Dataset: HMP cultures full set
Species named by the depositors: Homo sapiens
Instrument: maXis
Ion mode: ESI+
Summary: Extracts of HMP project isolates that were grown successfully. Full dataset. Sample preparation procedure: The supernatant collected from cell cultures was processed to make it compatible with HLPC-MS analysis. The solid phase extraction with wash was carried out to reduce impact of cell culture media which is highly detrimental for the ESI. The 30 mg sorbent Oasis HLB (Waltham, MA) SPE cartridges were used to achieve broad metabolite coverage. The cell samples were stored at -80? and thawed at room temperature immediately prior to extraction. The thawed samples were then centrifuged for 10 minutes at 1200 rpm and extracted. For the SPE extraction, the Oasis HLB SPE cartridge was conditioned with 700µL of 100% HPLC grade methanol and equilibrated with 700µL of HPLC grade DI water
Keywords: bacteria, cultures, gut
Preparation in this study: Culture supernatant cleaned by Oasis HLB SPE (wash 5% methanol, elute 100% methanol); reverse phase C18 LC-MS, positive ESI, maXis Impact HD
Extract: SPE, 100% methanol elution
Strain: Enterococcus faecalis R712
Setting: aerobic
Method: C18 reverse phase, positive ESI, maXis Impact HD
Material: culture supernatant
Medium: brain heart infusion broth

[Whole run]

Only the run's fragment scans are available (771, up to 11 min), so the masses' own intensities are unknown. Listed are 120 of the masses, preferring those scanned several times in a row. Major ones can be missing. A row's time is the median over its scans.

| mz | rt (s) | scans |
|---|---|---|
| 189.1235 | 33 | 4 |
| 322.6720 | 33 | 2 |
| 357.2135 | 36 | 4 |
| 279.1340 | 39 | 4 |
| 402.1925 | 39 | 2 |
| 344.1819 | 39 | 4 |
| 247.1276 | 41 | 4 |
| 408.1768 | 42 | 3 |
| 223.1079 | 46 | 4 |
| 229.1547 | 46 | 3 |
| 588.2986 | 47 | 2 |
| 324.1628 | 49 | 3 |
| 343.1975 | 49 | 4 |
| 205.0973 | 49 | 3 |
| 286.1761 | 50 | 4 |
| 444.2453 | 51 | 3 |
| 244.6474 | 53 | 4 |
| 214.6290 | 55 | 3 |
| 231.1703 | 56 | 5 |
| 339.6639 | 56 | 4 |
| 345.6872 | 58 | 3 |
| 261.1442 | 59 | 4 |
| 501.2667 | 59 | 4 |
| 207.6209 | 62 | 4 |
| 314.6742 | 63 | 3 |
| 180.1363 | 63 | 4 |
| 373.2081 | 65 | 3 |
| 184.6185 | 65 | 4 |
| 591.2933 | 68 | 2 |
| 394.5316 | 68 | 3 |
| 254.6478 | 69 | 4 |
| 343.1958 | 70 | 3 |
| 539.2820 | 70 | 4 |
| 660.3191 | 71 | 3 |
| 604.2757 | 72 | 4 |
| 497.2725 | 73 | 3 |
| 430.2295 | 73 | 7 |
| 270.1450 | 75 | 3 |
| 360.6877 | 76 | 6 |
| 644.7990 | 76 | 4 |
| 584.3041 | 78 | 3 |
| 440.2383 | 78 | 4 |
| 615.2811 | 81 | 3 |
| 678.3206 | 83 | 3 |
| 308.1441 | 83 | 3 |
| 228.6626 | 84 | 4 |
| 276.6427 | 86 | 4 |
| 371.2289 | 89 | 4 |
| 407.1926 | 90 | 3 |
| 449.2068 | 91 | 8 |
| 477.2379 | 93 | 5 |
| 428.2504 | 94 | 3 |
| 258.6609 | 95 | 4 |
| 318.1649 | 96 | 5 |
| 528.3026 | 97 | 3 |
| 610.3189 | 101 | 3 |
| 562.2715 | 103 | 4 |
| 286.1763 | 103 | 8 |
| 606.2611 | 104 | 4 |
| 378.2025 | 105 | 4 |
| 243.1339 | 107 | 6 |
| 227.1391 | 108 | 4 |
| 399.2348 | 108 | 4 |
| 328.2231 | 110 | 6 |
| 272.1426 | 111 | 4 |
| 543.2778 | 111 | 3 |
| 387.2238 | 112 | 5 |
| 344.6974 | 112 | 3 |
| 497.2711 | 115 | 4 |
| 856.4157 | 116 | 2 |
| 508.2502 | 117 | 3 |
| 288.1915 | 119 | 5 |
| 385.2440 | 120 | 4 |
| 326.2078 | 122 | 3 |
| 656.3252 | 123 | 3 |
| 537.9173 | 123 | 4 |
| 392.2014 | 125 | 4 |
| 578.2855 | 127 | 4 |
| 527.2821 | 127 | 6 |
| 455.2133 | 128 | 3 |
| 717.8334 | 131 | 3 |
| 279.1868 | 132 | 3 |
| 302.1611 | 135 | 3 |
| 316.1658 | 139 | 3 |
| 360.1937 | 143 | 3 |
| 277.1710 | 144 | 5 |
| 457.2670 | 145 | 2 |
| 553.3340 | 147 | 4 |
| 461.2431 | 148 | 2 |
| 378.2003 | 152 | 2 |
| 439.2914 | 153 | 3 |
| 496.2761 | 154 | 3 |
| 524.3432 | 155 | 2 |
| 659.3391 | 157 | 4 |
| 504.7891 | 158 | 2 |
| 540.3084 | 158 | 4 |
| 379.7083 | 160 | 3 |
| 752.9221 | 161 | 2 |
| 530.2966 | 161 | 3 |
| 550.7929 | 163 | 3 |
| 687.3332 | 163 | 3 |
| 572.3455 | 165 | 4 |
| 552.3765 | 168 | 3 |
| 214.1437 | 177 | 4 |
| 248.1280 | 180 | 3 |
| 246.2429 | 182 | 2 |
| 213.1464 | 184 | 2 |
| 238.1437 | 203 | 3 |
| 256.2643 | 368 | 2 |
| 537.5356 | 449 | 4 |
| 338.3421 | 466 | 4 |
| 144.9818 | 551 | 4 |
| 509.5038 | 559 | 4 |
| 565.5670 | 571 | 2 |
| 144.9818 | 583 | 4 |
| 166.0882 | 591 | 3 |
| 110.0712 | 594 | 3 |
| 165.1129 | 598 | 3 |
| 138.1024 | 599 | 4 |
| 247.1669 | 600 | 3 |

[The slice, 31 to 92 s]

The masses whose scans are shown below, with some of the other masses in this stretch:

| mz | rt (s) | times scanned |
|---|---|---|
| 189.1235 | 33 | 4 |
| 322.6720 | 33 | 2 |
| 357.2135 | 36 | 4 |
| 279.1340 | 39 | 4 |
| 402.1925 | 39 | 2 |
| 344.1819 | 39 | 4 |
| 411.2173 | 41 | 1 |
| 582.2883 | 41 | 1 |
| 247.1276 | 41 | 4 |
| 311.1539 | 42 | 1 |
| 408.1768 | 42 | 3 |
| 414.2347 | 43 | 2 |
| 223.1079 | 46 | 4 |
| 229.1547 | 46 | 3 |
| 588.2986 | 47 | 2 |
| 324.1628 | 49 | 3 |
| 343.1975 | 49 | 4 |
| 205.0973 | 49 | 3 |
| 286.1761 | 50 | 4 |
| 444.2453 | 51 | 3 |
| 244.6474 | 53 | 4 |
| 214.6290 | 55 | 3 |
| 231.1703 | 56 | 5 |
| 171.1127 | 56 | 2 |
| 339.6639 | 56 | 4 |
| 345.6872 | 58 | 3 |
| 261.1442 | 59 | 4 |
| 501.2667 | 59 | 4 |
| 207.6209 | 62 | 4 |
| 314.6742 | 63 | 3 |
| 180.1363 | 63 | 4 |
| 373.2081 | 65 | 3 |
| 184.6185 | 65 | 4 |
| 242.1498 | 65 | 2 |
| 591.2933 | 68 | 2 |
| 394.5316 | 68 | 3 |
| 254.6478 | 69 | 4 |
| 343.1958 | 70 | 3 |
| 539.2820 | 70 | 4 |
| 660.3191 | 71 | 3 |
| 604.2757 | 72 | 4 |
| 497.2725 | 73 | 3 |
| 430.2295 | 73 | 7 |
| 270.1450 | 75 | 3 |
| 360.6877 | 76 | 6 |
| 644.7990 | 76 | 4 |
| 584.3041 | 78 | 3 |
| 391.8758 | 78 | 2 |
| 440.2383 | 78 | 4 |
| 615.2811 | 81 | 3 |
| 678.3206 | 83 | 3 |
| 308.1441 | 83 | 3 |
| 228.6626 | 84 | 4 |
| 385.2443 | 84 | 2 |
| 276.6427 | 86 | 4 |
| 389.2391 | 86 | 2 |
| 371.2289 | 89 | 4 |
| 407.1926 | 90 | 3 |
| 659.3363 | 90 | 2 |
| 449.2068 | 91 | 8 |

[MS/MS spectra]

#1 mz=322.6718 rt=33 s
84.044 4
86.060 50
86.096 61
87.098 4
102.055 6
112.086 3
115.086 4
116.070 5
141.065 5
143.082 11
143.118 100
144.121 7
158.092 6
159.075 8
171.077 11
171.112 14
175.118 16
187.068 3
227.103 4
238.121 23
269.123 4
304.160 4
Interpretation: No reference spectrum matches. No confident formula. By mass alone: 102.055 C4H8NO2+, 86.096 C5H12N+, 86.060 C4H8NO+. Possible markers: 86.096 (leucine or isoleucine immonium).

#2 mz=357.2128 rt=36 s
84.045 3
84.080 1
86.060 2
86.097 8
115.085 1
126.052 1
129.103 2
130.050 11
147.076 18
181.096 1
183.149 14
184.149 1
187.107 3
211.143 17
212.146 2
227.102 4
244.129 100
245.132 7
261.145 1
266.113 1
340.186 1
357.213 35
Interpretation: Tentatively Ile-Pro-Gln, CCC(C)C(N)C(=O)N1CCCC1C(=O)NC(CCC(N)=O)C(=O)O or a related isomer (C16H28N4O5, [M+H]+).
Assigned peaks: 86.097 C5H12N+; 130.050 C5H8NO3+; 147.076 C5H11N2O3+; 183.149 C10H19N2O+; 211.143 C11H19N2O2+; 244.129 C10H18N3O4+; 357.213 precursor
Structure candidates for C16H28N4O5 [M+H]+, most likely first: 26% Ile-Pro-Gln, CCC(C)C(N)C(=O)N1CCCC1C(=O)NC(CCC(N)=O)C(=O)O; 15% Leu-Pro-Gln, CC(C)CC(N)C(=O)N1CCCC1C(=O)NC(CCC(N)=O)C(=O)O; 59% other

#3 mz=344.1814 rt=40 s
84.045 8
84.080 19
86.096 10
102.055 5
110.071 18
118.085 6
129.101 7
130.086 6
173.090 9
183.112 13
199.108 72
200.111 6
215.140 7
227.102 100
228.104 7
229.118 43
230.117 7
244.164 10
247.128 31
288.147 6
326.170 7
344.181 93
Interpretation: Tentatively Pro-Glu-Val, CC(C)C(NC(=O)C(CCC(=O)O)NC(=O)C1CCCN1)C(=O)O or a related isomer (C15H25N3O6, [M+H]+). Class: Carboxylic acids and derivatives.
Assigned peaks: 84.045 C4H6NO+; 84.080 C5H10N+; 86.096 C5H12N+; 102.055 C4H8NO2+; 110.071 C5H8N3+; 118.085 C5H12NO2+; 130.086 C6H12NO2+; 173.090 C7H13N2O3+; 183.112 C9H15N2O2+; 199.108 C9H15N2O3+; 215.140 C10H19N2O3+; 227.102 C10H15N2O4+; 229.118 C10H17N2O4+; 230.117 C14H16NO2+; 244.164 C11H22N3O3+; 247.128 C10H19N2O5+ (loss of C5H7NO); 326.170 C15H24N3O5+ (loss of H2O); 344.181 precursor

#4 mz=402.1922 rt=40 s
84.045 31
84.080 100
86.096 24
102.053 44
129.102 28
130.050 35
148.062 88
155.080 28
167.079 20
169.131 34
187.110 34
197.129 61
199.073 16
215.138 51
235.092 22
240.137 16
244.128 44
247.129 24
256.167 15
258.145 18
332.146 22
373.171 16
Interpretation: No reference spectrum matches. No confident formula. By mass alone: 130.050 C5H8NO3+, 102.053 C4H8NO2+, 86.096 C5H12N+, 84.080 C5H10N+, 84.045 C4H6NO+. Possible markers: 86.096 (leucine or isoleucine immonium), 84.080 (lysine or pipecolate immonium), 84.045 (glutamate or glutamine fragment).

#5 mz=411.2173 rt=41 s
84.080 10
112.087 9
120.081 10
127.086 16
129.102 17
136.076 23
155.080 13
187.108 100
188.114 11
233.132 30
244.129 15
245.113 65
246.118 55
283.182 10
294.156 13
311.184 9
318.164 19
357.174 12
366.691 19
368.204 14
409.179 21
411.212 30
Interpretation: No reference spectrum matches. No confident formula. By mass alone: 136.076 C8H10NO+, 120.081 C8H10N+, 84.080 C5H10N+. Possible markers: 136.076 (tyrosine immonium).

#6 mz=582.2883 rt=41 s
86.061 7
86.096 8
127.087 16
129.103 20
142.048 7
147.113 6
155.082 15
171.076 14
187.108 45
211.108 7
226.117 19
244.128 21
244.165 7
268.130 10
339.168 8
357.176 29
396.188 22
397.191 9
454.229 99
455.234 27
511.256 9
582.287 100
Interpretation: Ion C25H40N7O9+, likely [M+H]+ of C25H39N7O9; structure open.
Assigned peaks: 86.061 C4H8NO+; 86.096 C5H12N+; 127.087 C6H11N2O+; 147.113 C6H15N2O2+; 171.076 C7H11N2O3+; 187.108 C8H15N2O3+; 211.108 C10H15N2O3+; 226.117 C10H16N3O3+; 244.165 C11H22N3O3+; 357.176 C15H25N4O6+; 454.229 C20H32N5O7+; 582.287 precursor
Structure candidates for C25H39N7O9 [M+H]+, most likely first: 16% CC(N)C(=O)NCC(=O)N1CCCC1C(=O)N1CC(O)CC1C(=O)NCC(=O)N1CCCC1C(=O)NC(C)C(=O)O (in silico); 84% other

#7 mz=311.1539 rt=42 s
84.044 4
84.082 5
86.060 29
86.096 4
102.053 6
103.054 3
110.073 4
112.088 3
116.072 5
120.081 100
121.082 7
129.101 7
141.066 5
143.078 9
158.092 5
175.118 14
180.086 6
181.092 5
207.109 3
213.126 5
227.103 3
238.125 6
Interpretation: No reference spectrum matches. No confident formula. By mass alone: 120.081 C8H10N+, 86.060 C4H8NO+. Possible markers: 120.081 (phenylalanine immonium).

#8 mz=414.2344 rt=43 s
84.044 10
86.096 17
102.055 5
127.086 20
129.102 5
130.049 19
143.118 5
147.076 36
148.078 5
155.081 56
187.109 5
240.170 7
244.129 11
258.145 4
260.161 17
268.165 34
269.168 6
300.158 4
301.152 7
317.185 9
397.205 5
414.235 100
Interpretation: Tentatively CC(C)CC(NC(=O)CNC(=O)C1CCCN1)C(=O)NC(CCC(N)=O)C(=O)O or a related isomer (C18H31N5O6, [M+H]+). Class: Polypeptides.
Assigned peaks: 84.044 C4H6NO+; 86.096 C5H12N+; 102.055 C4H8NO2+; 127.086 C6H11N2O+; 130.049 C5H8NO3+; 143.118 C7H15N2O+; 147.076 C5H11N2O3+; 155.081 C7H11N2O2+; 240.170 C12H22N3O2+; 244.129 C10H18N3O4+; 258.145 C11H20N3O4+; 260.161 C11H22N3O4+; 268.165 C13H22N3O3+; 317.185 C16H23N5O2+•; 397.205 C18H29N4O6+ (loss of NH3); 414.235 precursor
Structure candidates for C18H31N5O6 [M+H]+, most likely first: 23% CC(C)CC(NC(=O)CNC(=O)C1CCCN1)C(=O)NC(CCC(N)=O)C(=O)O; 4% CCC(C)C(NC(=O)CNC(=O)C1CCCN1)C(=O)NC(CCC(N)=O)C(=O)O (in silico); 73% other

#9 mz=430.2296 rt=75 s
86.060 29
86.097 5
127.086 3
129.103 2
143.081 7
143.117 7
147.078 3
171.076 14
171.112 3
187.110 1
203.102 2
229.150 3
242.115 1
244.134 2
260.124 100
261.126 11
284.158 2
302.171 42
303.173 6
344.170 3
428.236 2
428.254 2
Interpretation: Ion C18H32N5O7+, likely [M+H]+ of C18H31N5O7; structure open.
Assigned peaks: 86.060 C4H8NO+; 86.097 C5H12N+; 143.081 C6H11N2O2+; 143.117 C7H15N2O+; 171.076 C7H11N2O3+; 260.124 C10H18N3O5+; 302.171 C13H24N3O5+

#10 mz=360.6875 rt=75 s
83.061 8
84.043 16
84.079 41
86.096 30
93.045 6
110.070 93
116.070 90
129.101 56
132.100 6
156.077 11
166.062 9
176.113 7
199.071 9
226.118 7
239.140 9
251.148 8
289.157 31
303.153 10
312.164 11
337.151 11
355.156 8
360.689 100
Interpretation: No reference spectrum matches. No confident formula. By mass alone: 116.070 C5H10NO2+, 86.096 C5H12N+, 83.061 C4H7N2+. Possible markers: 86.096 (leucine or isoleucine immonium).

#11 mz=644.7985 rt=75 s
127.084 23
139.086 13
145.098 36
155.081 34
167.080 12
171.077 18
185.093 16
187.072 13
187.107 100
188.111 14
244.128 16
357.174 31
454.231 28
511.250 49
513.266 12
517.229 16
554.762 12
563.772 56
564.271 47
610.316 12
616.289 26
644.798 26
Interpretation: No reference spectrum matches. No confident formula.

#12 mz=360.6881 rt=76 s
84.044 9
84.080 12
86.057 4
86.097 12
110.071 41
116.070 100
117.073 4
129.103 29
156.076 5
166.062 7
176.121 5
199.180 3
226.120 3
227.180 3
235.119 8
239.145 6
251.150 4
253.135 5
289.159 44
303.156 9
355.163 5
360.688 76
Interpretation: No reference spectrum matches. No confident formula. By mass alone: 116.070 C5H10NO2+, 86.097 C5H12N+, 84.080 C5H10N+, 84.044 C4H6NO+.

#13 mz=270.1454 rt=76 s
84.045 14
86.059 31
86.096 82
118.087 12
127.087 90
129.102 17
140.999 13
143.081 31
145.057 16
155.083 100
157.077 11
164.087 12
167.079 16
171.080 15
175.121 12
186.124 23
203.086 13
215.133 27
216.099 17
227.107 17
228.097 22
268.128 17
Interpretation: Best ion formula, uncertain: C12H20N3O4+.
Assigned peaks: 84.045 C4H6NO+; 86.059 C4H8NO+; 86.096 C5H12N+; 127.087 C6H11N2O+; 143.081 C6H11N2O2+; 171.080 C10H9N3+•; 186.124 C8H16N3O2+ (loss of C4H4O2); 216.099 C8H14N3O4+ (loss of C4H6); 228.097 C9H14N3O4+ (loss of C3H6)

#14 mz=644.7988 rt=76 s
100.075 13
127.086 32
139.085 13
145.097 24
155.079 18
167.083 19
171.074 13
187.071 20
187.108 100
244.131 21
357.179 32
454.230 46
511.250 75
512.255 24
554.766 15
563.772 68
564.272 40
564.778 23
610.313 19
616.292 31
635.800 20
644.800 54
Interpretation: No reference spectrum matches. No confident formula.

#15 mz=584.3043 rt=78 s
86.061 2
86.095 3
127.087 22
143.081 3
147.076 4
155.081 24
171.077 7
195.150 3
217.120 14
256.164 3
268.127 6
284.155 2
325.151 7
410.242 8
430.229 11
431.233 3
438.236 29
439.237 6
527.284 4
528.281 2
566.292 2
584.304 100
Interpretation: Ion C25H42N7O9+, likely [M+H]+ of C25H41N7O9; structure open.
Assigned peaks: 86.061 C4H8NO+; 127.087 C6H11N2O+; 143.081 C6H11N2O2+; 147.076 C5H11N2O3+; 155.081 C7H11N2O2+; 171.077 C7H11N2O3+; 195.150 C11H19N2O+; 217.120 C10H13N6+; 256.164 C12H22N3O3+; 268.127 C12H18N3O4+; 284.155 C8H22N5O6+; 527.284 C23H39N6O8+ (loss of C2H3NO); 566.292 C25H40N7O8+ (loss of H2O); 584.304 precursor

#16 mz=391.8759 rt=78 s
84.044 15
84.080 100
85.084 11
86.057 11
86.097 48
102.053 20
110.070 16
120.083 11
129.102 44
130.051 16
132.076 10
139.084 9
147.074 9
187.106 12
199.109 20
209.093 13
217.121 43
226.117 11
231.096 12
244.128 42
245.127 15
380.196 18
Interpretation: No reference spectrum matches. No confident formula. By mass alone: 86.097 C5H12N+, 84.080 C5H10N+, 84.044 C4H6NO+. Possible markers: 86.097 (leucine or isoleucine immonium), 84.080 (lysine or pipecolate immonium).

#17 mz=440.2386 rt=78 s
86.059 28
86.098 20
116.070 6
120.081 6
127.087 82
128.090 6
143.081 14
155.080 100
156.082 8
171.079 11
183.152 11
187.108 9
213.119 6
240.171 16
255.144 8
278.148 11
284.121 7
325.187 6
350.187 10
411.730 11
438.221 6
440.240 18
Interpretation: Best ion formula, uncertain: C25H34N3O2S+. A better scan would help confirm this.
Assigned peaks: 86.059 C4H8NO+; 116.070 C5H10NO2+; 120.081 C8H10N+; 127.087 C6H11N2O+; 143.081 C6H11N2O2+; 155.080 C7H11N2O2+; 240.171 C12H22N3O2+; 284.121 C16H18N3S+; 440.240 precursor

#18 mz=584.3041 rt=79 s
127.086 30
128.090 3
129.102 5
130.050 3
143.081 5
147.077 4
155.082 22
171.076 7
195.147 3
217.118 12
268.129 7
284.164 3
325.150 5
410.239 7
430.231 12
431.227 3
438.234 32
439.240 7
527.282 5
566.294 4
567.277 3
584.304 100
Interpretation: Ion C25H42N7O9+, likely [M+H]+ of C25H41N7O9; structure open.
Assigned peaks: 127.086 C6H11N2O+; 130.050 C5H8NO3+; 143.081 C6H11N2O2+; 147.077 C5H11N2O3+; 155.082 C7H11N2O2+; 171.076 C7H11N2O3+; 195.147 C9H17N5+•; 284.164 C18H22NO2+; 438.234 C20H32N5O6+; 527.282 C23H39N6O8+ (loss of C2H3NO); 566.294 C25H40N7O8+ (loss of H2O); 567.277 C25H39N6O9+ (loss of NH3); 584.304 precursor

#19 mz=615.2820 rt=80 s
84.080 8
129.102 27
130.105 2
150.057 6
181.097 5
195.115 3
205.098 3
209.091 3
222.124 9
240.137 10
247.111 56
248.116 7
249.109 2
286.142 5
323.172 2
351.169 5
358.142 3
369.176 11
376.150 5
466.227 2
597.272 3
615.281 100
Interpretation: Ion C26H43N6O9S+, likely [M+H]+ of C26H42N6O9S; structure open.
Assigned peaks: 84.080 C5H10N+; 150.057 C5H12NO2S+; 181.097 C9H13N2O2+; 195.115 C7H19N2O2S+; 205.098 C11H13N2O2+; 209.091 C10H13N2O3+; 222.124 C11H16N3O2+; 351.169 C13H27N4O5S+; 369.176 C16H25N4O6+; 597.272 C26H41N6O8S+ (loss of H2O); 615.281 precursor
Structure candidates for C26H42N6O9S [M+H]+, most likely first: 23% CSCCC(NC(=O)C1CCCN1C(=O)C(CCC(=O)O)NC(=O)C(CCCCN)NC(=O)C1CCC(=O)N1)C(=O)O (in silico); 77% other

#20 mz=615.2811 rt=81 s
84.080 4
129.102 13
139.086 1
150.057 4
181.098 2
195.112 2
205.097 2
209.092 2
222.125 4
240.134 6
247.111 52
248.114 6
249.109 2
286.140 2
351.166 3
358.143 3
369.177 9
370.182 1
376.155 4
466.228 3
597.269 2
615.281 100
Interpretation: Ion C26H43N6O9S+, likely [M+H]+ of C26H42N6O9S; structure open.
Assigned peaks: 84.080 C5H10N+; 150.057 C5H12NO2S+; 181.098 C9H13N2O2+; 240.134 C11H18N3O3+; 597.269 C26H41N6O8S+ (loss of H2O); 615.281 precursor
Structure candidates for C26H42N6O9S [M+H]+, most likely first: 23% CSCCC(NC(=O)C1CCCN1C(=O)C(CCC(=O)O)NC(=O)C(CCCCN)NC(=O)C1CCC(=O)N1)C(=O)O (in silico); 77% other

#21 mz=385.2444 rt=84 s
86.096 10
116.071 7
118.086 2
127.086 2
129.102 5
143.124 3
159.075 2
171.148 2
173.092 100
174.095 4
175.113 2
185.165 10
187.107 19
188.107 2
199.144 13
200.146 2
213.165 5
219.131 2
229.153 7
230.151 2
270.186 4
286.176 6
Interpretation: Ion C18H33N4O5+, likely [M+H]+ of C18H32N4O5; structure open.
Assigned peaks: 86.096 C5H12N+; 116.071 C5H10NO2+; 173.092 C7H13N2O3+; 185.165 C10H21N2O+; 187.107 C8H15N2O3+; 199.144 C10H19N2O2+; 213.165 C16H21+; 229.153 C11H21N2O3+; 286.176 C13H24N3O4+ (loss of C5H9NO)
Structure candidates for C18H32N4O5 [M+H]+, most likely first: 27% CC(C)CC(NC(=O)C(N)C(C)C)C(=O)N1CCCC1C(=O)NCC(=O)O; 8% CCC(C)C(NC(=O)C(N)C(C)C)C(=O)N1CCCC1C(=O)NCC(=O)O (in silico); 3% CC(C)CC(N)C(=O)NC(C(=O)N1CCCC1C(=O)NCC(=O)O)C(C)C (in silico); 3% CCC(C)C(N)C(=O)NC(C(=O)N1CCCC1C(=O)NCC(=O)O)C(C)C (in silico); 59% other

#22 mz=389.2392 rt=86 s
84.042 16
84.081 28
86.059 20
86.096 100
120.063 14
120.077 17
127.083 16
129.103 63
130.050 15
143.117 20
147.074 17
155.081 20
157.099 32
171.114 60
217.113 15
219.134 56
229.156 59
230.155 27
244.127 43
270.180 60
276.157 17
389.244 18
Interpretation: Ion C17H33N4O6+, likely [M+H]+ of C17H32N4O6; structure open. Class: Polypeptides.
Assigned peaks: 84.081 C5H10N+; 86.059 C4H8NO+; 86.096 C5H12N+; 130.050 C5H8NO3+; 143.117 C7H15N2O+; 155.081 C7H11N2O2+; 219.134 C9H19N2O4+; 229.156 C14H19N3+•; 244.127 C10H18N3O4+; 270.180 C13H24N3O3+; 276.157 C16H22NO3+

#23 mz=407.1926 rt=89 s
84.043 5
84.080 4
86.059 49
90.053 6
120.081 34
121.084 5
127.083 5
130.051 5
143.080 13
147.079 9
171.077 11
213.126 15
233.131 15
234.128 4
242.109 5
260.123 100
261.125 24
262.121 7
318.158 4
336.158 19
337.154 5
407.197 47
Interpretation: Ion C19H27N4O6+, likely [M+H]+ of C19H26N4O6; structure open.
Assigned peaks: 84.080 C5H10N+; 86.059 C4H8NO+; 120.081 C8H10N+; 143.080 C6H11N2O2+; 171.077 C7H11N2O3+; 234.128 C17H16N+; 260.123 C10H18N3O5+
Structure candidates for C19H26N4O6 [M+H]+, most likely first: 20% CC(NC(=O)CNC(=O)C1CC(O)CN1C(=O)C(N)Cc1ccccc1)C(=O)O (in silico); 80% other

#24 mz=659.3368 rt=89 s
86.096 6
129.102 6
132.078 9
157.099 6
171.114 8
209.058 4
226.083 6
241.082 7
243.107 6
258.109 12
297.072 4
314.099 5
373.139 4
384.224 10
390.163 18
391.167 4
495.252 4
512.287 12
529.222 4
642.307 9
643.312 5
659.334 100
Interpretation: Ion C27H47N8O11+, likely [M+H]+ of C27H46N8O11; structure open. Class: Polypeptides.
Assigned peaks: 86.096 C5H12N+; 226.083 C10H8N7+; 373.139 C8H21N8O9+; 529.222 C21H33N6O10+; 642.307 C27H44N7O11+ (loss of NH3); 643.312 C27H45N7O11+•; 659.334 precursor

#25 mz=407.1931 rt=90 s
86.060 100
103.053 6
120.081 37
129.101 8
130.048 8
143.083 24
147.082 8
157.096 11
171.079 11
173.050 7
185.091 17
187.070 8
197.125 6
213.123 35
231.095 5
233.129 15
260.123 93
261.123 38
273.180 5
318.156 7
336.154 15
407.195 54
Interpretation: Ion C19H27N4O6+, likely [M+H]+ of C19H26N4O6; structure open. Class: Carboxylic acids and derivatives.
Assigned peaks: 86.060 C4H8NO+; 103.053 C8H7+; 120.081 C8H10N+; 157.096 C7H13N2O2+; 185.091 C8H13N2O3+; 187.070 C7H11N2O4+; 213.123 C10H17N2O3+; 231.095 C9H15N2O5+; 233.129 C13H17N2O2+; 260.123 C10H18N3O5+; 261.123 C14H17N2O3+; 336.154 C16H22N3O5+ (loss of C3H5NO); 407.195 precursor

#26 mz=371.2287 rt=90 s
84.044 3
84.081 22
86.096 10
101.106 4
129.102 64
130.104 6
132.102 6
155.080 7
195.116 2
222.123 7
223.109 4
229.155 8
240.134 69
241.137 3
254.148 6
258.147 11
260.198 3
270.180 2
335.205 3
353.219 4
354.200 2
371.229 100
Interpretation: The ion is C17H31N4O5+.
Assigned peaks: 84.044 C4H6NO+; 84.081 C5H10N+; 86.096 C5H12N+; 101.106 C5H13N2+; 132.102 C6H14NO2+; 222.123 C11H16N3O2+; 229.155 C11H21N2O3+; 240.134 C11H18N3O3+; 254.148 C12H20N3O3+; 258.147 C16H20NO2+; 353.219 C17H29N4O4+ (loss of H2O); 371.229 precursor
Structure candidates, most likely first: 6% Glu-Lys-Leu, CC(C)CC(NC(=O)C(CCCCN)NC(=O)C(N)CCC(=O)O)C(=O)O as [M+H-H2O]+; 4% CC(C)CC(NC(=O)C(CCCCN)NC(=O)C1CCC(=O)N1)C(=O)O as [M+H]+ (in silico); 4% Glu-Lys-Ile, CCC(C)C(NC(=O)C(CCCCN)NC(=O)C(N)CCC(=O)O)C(=O)O as [M+H-H2O]+; 86% other

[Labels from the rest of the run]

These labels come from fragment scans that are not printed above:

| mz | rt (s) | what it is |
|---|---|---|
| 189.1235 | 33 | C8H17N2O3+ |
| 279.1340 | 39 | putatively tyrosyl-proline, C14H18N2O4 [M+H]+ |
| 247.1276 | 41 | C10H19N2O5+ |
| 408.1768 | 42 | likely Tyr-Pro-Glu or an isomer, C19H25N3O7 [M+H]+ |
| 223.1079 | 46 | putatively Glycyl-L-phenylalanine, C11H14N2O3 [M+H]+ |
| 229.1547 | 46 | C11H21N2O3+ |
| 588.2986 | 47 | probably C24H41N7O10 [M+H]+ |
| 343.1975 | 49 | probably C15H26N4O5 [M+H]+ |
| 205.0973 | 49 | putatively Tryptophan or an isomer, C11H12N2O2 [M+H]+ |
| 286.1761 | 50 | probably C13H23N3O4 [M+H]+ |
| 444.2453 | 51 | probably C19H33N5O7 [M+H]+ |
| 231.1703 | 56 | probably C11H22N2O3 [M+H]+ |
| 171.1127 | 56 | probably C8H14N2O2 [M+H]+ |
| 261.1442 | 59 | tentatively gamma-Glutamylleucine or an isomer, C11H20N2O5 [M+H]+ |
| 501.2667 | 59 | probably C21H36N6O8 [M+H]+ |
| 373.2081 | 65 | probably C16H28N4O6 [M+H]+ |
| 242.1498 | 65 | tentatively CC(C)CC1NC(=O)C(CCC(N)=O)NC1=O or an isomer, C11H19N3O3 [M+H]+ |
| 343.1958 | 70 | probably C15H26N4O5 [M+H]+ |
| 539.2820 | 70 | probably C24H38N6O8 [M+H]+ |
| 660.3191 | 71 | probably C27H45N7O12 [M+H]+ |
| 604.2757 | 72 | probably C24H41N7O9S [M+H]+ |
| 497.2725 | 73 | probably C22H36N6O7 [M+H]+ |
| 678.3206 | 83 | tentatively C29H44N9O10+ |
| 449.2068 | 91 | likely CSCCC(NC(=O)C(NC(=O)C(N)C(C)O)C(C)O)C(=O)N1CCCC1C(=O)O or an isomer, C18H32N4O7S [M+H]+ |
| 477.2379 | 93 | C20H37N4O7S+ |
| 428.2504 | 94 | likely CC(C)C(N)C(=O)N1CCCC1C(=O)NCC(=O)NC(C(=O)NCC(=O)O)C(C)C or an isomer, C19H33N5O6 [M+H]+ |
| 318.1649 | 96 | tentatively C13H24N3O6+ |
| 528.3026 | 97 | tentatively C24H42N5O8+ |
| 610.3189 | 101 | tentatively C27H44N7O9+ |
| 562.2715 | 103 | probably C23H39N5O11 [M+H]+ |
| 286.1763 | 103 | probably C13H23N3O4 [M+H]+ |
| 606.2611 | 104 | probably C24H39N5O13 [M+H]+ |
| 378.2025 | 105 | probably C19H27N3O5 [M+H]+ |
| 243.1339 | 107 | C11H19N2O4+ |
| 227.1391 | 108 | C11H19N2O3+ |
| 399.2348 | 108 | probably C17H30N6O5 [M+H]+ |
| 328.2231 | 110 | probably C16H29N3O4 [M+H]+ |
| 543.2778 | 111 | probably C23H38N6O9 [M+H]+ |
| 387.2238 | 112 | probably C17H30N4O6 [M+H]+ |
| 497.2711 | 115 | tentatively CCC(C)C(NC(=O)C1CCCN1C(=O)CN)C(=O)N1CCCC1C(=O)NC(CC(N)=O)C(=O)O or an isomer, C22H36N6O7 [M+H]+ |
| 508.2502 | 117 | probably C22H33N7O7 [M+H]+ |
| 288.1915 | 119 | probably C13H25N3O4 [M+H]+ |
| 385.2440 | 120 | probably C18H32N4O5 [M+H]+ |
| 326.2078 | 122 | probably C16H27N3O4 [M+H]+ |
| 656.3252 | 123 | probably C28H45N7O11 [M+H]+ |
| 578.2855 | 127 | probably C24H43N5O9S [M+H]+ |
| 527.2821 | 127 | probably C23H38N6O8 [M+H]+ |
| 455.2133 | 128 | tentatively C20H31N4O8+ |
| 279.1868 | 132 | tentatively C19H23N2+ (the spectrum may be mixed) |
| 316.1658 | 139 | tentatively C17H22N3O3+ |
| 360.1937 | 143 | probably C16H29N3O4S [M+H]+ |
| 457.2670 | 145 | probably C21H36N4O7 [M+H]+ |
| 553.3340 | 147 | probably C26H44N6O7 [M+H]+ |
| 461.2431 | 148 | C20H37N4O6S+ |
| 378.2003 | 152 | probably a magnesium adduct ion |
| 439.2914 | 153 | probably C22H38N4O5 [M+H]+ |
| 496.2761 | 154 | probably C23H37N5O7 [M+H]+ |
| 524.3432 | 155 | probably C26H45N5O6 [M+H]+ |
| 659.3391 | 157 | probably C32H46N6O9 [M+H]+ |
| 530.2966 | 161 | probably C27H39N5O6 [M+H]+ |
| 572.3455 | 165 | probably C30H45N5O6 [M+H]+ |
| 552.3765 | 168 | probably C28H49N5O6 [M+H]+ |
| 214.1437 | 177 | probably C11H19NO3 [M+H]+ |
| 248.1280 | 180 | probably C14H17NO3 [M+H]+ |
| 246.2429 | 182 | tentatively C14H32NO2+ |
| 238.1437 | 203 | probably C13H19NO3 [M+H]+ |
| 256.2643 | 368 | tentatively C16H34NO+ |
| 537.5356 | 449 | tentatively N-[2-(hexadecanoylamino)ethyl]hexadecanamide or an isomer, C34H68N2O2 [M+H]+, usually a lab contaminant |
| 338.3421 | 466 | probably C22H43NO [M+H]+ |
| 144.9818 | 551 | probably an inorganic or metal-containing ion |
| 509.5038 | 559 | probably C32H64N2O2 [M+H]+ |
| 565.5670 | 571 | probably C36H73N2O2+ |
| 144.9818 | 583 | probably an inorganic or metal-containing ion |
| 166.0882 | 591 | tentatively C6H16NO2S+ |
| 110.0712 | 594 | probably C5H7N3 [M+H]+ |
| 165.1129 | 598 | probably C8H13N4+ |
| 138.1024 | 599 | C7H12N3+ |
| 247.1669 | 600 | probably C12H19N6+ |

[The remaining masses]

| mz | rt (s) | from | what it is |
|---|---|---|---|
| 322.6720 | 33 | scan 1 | unknown |
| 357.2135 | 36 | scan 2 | tentatively Ile-Pro-Gln or an isomer, C16H28N4O5 [M+H]+ |
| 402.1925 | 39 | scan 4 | unknown |
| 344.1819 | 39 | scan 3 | tentatively Pro-Glu-Val or an isomer, C15H25N3O6 [M+H]+ |
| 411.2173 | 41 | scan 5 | unknown |
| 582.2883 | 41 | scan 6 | probably C25H39N7O9 [M+H]+ |
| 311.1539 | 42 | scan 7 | unknown |
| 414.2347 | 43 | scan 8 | tentatively CC(C)CC(NC(=O)CNC(=O)C1CCCN1)C(=O)NC(CCC(N)=O)C(=O)O or an isomer, C18H31N5O6 [M+H]+ |
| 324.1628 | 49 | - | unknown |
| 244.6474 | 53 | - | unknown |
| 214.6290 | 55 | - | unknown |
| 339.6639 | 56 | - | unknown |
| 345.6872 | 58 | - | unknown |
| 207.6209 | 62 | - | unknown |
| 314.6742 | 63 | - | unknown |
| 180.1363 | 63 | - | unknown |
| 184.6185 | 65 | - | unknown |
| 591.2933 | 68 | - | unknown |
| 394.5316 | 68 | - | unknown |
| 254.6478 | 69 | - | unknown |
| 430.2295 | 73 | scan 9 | probably C18H31N5O7 [M+H]+ |
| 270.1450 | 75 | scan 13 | tentatively C12H20N3O4+ |
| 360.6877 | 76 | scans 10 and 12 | unknown |
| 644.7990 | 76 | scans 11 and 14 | unknown |
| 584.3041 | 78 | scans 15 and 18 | probably C25H41N7O9 [M+H]+ |
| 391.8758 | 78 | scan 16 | unknown |
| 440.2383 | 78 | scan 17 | tentatively C25H34N3O2S+ |
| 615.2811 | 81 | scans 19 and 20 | probably C26H42N6O9S [M+H]+ |
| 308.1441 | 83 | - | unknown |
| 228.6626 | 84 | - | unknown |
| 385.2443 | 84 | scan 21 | probably C18H32N4O5 [M+H]+ |
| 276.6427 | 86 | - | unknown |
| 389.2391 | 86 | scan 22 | probably C17H32N4O6 [M+H]+ |
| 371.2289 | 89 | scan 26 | C17H31N4O5+ |
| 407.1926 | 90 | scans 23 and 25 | probably C19H26N4O6 [M+H]+ |
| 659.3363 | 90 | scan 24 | probably C27H46N8O11 [M+H]+ |
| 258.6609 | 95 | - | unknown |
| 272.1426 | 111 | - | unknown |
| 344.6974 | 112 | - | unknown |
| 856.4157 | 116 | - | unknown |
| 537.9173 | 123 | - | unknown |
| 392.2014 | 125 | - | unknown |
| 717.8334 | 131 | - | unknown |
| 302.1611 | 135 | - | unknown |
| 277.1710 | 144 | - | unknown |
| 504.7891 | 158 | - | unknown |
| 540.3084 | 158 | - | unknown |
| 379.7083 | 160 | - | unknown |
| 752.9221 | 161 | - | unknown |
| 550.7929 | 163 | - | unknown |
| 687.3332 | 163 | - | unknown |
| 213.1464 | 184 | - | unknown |